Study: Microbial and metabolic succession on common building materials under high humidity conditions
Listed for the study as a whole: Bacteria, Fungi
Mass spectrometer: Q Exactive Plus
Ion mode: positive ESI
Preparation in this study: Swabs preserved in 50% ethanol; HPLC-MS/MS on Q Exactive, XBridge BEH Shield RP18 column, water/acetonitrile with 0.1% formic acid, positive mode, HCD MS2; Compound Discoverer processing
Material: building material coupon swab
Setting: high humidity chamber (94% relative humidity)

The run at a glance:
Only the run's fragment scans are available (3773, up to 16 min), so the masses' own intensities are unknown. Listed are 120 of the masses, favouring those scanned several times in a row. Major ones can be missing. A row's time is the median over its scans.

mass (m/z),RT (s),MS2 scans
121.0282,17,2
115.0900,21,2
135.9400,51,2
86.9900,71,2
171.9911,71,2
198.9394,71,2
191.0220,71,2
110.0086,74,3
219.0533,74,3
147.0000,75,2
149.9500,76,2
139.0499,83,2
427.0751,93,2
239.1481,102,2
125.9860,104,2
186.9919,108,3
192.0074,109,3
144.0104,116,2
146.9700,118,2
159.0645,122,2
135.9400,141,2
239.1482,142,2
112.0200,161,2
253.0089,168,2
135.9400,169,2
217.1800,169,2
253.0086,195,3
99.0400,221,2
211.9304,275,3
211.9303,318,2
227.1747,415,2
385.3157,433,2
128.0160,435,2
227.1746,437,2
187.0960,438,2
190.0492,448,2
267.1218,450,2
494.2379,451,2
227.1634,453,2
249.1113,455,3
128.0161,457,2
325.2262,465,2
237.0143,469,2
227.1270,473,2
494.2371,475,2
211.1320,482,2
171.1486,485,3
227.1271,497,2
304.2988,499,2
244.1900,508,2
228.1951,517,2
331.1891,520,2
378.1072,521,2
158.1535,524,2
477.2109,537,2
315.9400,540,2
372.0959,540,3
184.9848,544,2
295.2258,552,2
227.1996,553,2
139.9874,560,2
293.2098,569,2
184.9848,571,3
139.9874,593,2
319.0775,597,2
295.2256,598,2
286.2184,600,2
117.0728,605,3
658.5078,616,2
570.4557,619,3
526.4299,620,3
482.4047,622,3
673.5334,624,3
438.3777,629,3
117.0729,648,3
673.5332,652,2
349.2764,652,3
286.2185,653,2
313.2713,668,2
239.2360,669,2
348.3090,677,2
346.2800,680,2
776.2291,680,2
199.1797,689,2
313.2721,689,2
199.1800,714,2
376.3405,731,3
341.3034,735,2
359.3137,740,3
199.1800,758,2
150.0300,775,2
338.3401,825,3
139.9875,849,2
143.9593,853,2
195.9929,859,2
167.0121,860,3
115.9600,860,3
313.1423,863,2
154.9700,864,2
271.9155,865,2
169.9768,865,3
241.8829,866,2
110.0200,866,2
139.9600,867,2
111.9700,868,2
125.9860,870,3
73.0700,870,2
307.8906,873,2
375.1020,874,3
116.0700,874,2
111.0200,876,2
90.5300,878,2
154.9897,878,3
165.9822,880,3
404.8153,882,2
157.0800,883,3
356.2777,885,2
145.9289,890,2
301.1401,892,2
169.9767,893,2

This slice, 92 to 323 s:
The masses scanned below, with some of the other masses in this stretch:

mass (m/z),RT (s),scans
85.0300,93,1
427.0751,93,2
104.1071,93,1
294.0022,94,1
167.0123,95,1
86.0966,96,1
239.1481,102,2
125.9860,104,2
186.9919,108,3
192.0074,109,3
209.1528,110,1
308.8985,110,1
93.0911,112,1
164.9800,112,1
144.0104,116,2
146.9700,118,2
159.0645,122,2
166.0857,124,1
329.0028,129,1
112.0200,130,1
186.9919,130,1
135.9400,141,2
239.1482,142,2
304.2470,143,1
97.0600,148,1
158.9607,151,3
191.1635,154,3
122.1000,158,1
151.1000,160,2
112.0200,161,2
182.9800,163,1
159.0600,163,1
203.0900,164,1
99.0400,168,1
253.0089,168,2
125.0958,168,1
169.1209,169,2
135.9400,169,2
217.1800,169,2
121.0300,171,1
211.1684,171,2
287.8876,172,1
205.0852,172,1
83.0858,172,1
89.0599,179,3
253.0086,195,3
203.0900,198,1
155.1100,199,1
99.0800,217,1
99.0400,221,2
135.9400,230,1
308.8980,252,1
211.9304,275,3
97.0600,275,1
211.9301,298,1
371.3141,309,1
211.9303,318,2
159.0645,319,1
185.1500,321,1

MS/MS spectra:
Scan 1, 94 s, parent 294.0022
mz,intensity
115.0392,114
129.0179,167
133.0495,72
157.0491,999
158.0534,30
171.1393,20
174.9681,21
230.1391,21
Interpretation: By mass alone: 115.0392 C5H7O3+. Candidate ion formulas, none certain: C7H10N3O6P2+, score 0.11. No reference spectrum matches.

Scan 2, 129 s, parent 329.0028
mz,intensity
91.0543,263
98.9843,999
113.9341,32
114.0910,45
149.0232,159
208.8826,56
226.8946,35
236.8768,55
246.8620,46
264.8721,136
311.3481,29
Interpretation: By mass alone: 91.0543 C7H7+. Candidate ion formulas, none certain: C12H10O9P+, score 0.12. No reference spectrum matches.

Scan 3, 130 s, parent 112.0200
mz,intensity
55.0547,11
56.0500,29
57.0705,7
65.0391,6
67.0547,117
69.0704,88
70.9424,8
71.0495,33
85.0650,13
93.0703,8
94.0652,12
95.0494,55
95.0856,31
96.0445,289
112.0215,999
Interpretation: Formula: undetermined. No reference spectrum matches.

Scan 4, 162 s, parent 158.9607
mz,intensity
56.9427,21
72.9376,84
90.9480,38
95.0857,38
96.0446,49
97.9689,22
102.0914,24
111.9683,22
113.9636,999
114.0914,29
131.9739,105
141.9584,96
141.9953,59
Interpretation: Likely inorganic or metal-containing ion.

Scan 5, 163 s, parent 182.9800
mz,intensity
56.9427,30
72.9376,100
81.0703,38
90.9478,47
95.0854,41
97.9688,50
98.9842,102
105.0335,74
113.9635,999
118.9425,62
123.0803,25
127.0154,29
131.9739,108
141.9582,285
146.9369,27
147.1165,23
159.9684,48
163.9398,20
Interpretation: Likely inorganic or metal-containing ion.

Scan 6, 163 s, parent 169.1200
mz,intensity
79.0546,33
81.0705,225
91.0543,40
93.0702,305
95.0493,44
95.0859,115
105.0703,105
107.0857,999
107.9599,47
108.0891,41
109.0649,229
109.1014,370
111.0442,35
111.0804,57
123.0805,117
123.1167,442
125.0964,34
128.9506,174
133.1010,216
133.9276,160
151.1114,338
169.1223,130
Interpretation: Ion C10H17O2+, likely [M+H]+ of C10H16O2; structure open.
Annotated peaks:
  81.0705: C6H9+ (loss of C4H8O2)
  91.0543: C7H7+
  93.0702: C7H9+ (loss of C3H8O2)
  95.0493: C6H7O+ (loss of C4H10O)
  95.0859: C7H11+ (loss of C3H6O2)
  105.0703: C8H9+
  107.0857: C8H11+ (loss of C2H6O2)
  109.0649: C7H9O+ (loss of C3H8O)
  109.1014: C8H13+ (loss of C2H4O2)
  111.0804: C7H11O+ (loss of C3H6O)
  123.0805: C8H11O+ (loss of C2H6O)
  123.1167: C9H15+ (loss of CH2O2)
  133.1010: C10H13+ (loss of 2 H2O)
  151.1114: C10H15O+ (loss of H2O)
  169.1223: C10H17O2+ (precursor)

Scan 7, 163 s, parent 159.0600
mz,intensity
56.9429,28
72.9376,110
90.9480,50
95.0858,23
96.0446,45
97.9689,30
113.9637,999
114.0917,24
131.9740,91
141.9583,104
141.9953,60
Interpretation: Likely inorganic or metal-containing ion.

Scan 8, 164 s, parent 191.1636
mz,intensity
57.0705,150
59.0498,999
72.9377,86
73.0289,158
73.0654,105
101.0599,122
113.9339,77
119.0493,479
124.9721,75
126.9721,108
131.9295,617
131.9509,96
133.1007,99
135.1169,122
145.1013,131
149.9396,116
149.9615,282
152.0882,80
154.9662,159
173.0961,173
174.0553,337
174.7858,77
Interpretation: Ion C10H23O3+, likely [M+H]+ of C10H22O3; structure open. Some main peaks are unassigned, so the spectrum may be mixed.

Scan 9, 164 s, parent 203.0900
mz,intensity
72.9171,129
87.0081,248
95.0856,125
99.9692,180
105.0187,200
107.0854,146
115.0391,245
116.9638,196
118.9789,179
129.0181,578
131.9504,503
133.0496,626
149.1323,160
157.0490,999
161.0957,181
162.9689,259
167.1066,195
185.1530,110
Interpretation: Best ion formula, uncertain: C9H15O5+. This scan alone may not settle the call.
Annotated peaks:
  87.0081: C3H3O3+
  95.0856: C7H11+
  105.0187: C3H5O4+ (loss of C6H10O)
  107.0854: C8H11+ (loss of CH4O5)
  115.0391: C5H7O3+ (loss of C4H8O2)
  129.0181: C5H5O4+ (loss of C4H10O)
  133.0496: C5H9O4+ (loss of C4H6O)
  157.0490: C7H9O4+ (loss of C2H6O)

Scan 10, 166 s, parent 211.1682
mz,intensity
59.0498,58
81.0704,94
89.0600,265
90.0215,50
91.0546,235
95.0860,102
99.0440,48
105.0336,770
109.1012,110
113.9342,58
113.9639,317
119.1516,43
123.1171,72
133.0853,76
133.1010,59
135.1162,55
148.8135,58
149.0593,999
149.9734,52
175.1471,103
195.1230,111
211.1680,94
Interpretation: Ion C13H23O2+, likely [M+H]+ of C13H22O2; structure open.

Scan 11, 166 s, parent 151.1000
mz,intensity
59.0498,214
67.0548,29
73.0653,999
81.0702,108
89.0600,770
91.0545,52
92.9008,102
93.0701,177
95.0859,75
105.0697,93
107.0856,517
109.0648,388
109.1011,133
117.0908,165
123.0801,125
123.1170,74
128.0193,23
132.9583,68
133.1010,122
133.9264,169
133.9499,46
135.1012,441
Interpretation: By mass alone: 109.1011 C8H13+, 107.0856 C8H11+, 105.0697 C8H9+, 95.0859 C7H11+, 93.0701 C7H9+, 91.0545 C7H7+, 81.0702 C6H9+. Formula: undetermined. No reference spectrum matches.

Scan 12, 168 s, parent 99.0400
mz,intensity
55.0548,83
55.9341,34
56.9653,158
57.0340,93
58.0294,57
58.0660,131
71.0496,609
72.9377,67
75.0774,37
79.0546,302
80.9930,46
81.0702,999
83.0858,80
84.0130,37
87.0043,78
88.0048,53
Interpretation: Formula: undetermined. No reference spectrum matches.

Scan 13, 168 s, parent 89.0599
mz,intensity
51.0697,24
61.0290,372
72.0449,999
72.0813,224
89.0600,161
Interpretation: Ion formula C4H9O2+; adduct and structure open. This scan alone may not settle the call. Some main peaks are unassigned, so the spectrum may be mixed.

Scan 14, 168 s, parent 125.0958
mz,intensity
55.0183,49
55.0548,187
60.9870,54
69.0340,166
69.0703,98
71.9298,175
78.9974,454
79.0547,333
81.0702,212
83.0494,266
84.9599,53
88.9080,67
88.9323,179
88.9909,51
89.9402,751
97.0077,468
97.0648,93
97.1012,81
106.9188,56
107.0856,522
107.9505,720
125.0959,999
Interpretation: Ion formula C8H13O+; adduct and structure open. This scan alone may not settle the call.

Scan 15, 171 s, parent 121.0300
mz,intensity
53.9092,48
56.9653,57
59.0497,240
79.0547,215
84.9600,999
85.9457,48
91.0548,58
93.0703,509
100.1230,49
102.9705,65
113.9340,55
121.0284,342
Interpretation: By mass alone: 59.0497 C3H7O+. Formula: undetermined. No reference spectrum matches.

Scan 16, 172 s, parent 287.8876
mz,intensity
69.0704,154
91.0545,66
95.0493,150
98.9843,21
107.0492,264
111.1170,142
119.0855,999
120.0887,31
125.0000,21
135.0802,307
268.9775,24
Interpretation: By mass alone: 69.0704 C5H9+. Formula: undetermined. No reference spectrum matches.

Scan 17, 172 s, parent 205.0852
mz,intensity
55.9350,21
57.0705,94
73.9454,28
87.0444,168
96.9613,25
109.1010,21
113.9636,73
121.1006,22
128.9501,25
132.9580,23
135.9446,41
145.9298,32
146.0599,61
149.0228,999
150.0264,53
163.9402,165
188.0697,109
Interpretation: Best ion formula, uncertain: C12H13O3+. This scan alone may not settle the call.
Annotated peaks:
  57.0705: C4H9+
  87.0444: C4H7O2+
  149.0228: C8H5O3+ (loss of C4H8)

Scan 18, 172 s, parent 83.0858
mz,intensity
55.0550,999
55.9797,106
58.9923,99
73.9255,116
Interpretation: Ion C6H11+, likely [M+H-H2O]+ of C6H12O; structure open. This scan alone may not settle the call.
Possible structures for C6H12O [M+H-H2O]+ (probability):
  0.19 2-HEXEN-1-OL, CCCC=CCO
  0.06 Cyclohexanol, OC1CCCCC1
  0.05 1-hexen-3-ol, C=CC(O)CCC
  0.70 something else
Annotated peaks:
  55.0550: C4H7+ (loss of C2H4)

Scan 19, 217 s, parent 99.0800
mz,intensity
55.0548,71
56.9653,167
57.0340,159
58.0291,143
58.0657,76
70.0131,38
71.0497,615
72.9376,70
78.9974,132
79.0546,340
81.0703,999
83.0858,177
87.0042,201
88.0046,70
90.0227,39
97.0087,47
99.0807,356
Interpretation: Ion formula C6H11O+; adduct and structure open.
Annotated peaks:
  55.0548: C4H7+ (loss of C2H4O)
  57.0340: C3H5O+ (loss of C3H6)
  71.0497: C4H7O+ (loss of C2H4)
  81.0703: C6H9+ (loss of H2O)
  99.0807: C6H11O+ (precursor)

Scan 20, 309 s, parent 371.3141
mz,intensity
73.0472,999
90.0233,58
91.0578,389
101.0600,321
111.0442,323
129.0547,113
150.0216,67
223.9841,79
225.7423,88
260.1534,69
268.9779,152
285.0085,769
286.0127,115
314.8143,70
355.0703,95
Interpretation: Likely siloxane background ion.

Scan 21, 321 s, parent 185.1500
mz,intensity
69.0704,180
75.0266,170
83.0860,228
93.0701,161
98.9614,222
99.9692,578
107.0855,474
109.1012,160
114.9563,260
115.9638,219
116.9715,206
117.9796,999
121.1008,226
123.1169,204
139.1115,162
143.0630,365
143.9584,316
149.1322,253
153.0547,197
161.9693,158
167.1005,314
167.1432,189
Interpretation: Ion formula C11H21O2+; adduct and structure open. Some main peaks are unassigned, so the spectrum may be mixed.

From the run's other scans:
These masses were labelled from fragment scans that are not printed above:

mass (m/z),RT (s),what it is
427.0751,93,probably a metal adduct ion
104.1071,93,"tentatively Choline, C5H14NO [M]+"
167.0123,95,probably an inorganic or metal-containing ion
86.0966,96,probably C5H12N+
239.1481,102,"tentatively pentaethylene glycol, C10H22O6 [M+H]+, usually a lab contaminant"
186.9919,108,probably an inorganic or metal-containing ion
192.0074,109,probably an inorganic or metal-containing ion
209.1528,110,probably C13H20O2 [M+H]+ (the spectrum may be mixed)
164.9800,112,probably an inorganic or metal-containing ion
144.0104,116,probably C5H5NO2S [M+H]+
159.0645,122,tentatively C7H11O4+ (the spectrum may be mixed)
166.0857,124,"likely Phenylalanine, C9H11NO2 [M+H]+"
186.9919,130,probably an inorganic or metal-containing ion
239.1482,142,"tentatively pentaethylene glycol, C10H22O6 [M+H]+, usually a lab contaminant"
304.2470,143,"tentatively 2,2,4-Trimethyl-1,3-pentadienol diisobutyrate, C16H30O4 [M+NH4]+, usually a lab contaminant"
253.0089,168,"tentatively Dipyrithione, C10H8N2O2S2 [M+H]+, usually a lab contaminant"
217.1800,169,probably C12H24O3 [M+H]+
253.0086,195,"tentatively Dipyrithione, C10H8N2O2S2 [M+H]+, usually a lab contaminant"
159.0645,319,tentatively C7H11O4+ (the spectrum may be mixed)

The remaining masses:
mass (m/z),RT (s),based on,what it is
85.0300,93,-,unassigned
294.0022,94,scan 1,unassigned
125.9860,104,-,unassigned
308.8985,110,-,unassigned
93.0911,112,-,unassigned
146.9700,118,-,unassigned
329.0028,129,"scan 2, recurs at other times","unassigned (perhaps background, or a peak's tail)"
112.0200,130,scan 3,unassigned
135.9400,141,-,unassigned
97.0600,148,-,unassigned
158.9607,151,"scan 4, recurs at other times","probably an inorganic or metal-containing ion (perhaps background, or a peak's tail)"
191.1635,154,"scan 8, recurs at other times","probably C10H22O3 [M+H]+ (the spectrum may be mixed) (perhaps background, or a peak's tail)"
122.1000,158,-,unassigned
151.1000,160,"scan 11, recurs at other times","unassigned (perhaps background, or a peak's tail)"
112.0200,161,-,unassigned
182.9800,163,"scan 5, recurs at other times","probably an inorganic or metal-containing ion (perhaps background, or a peak's tail)"
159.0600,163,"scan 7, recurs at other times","probably an inorganic or metal-containing ion (perhaps background, or a peak's tail)"
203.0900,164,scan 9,tentatively C9H15O5+
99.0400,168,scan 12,unassigned
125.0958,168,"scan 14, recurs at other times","probably C8H13O+ (perhaps background, or a peak's tail)"
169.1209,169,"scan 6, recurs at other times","probably C10H16O2 [M+H]+ (perhaps background, or a peak's tail)"
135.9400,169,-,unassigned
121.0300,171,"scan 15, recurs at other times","unassigned (perhaps background, or a peak's tail)"
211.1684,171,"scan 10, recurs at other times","probably C13H22O2 [M+H]+ (perhaps background, or a peak's tail)"
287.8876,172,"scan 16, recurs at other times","unassigned (perhaps background, or a peak's tail)"
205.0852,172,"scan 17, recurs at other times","tentatively C12H13O3+ (perhaps background, or a peak's tail)"
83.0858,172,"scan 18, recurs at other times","probably C6H12O [M+H-H2O]+ (perhaps background, or a peak's tail)"
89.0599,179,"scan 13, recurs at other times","probably C4H9O2+ (the spectrum may be mixed) (perhaps background, or a peak's tail)"
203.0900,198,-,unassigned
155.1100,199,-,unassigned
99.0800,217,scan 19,C6H11O+
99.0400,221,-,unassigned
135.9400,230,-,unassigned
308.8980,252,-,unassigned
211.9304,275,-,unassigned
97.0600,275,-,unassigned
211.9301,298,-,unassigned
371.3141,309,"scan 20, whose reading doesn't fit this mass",unassigned
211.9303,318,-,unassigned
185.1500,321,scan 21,probably C11H21O2+ (the spectrum may be mixed)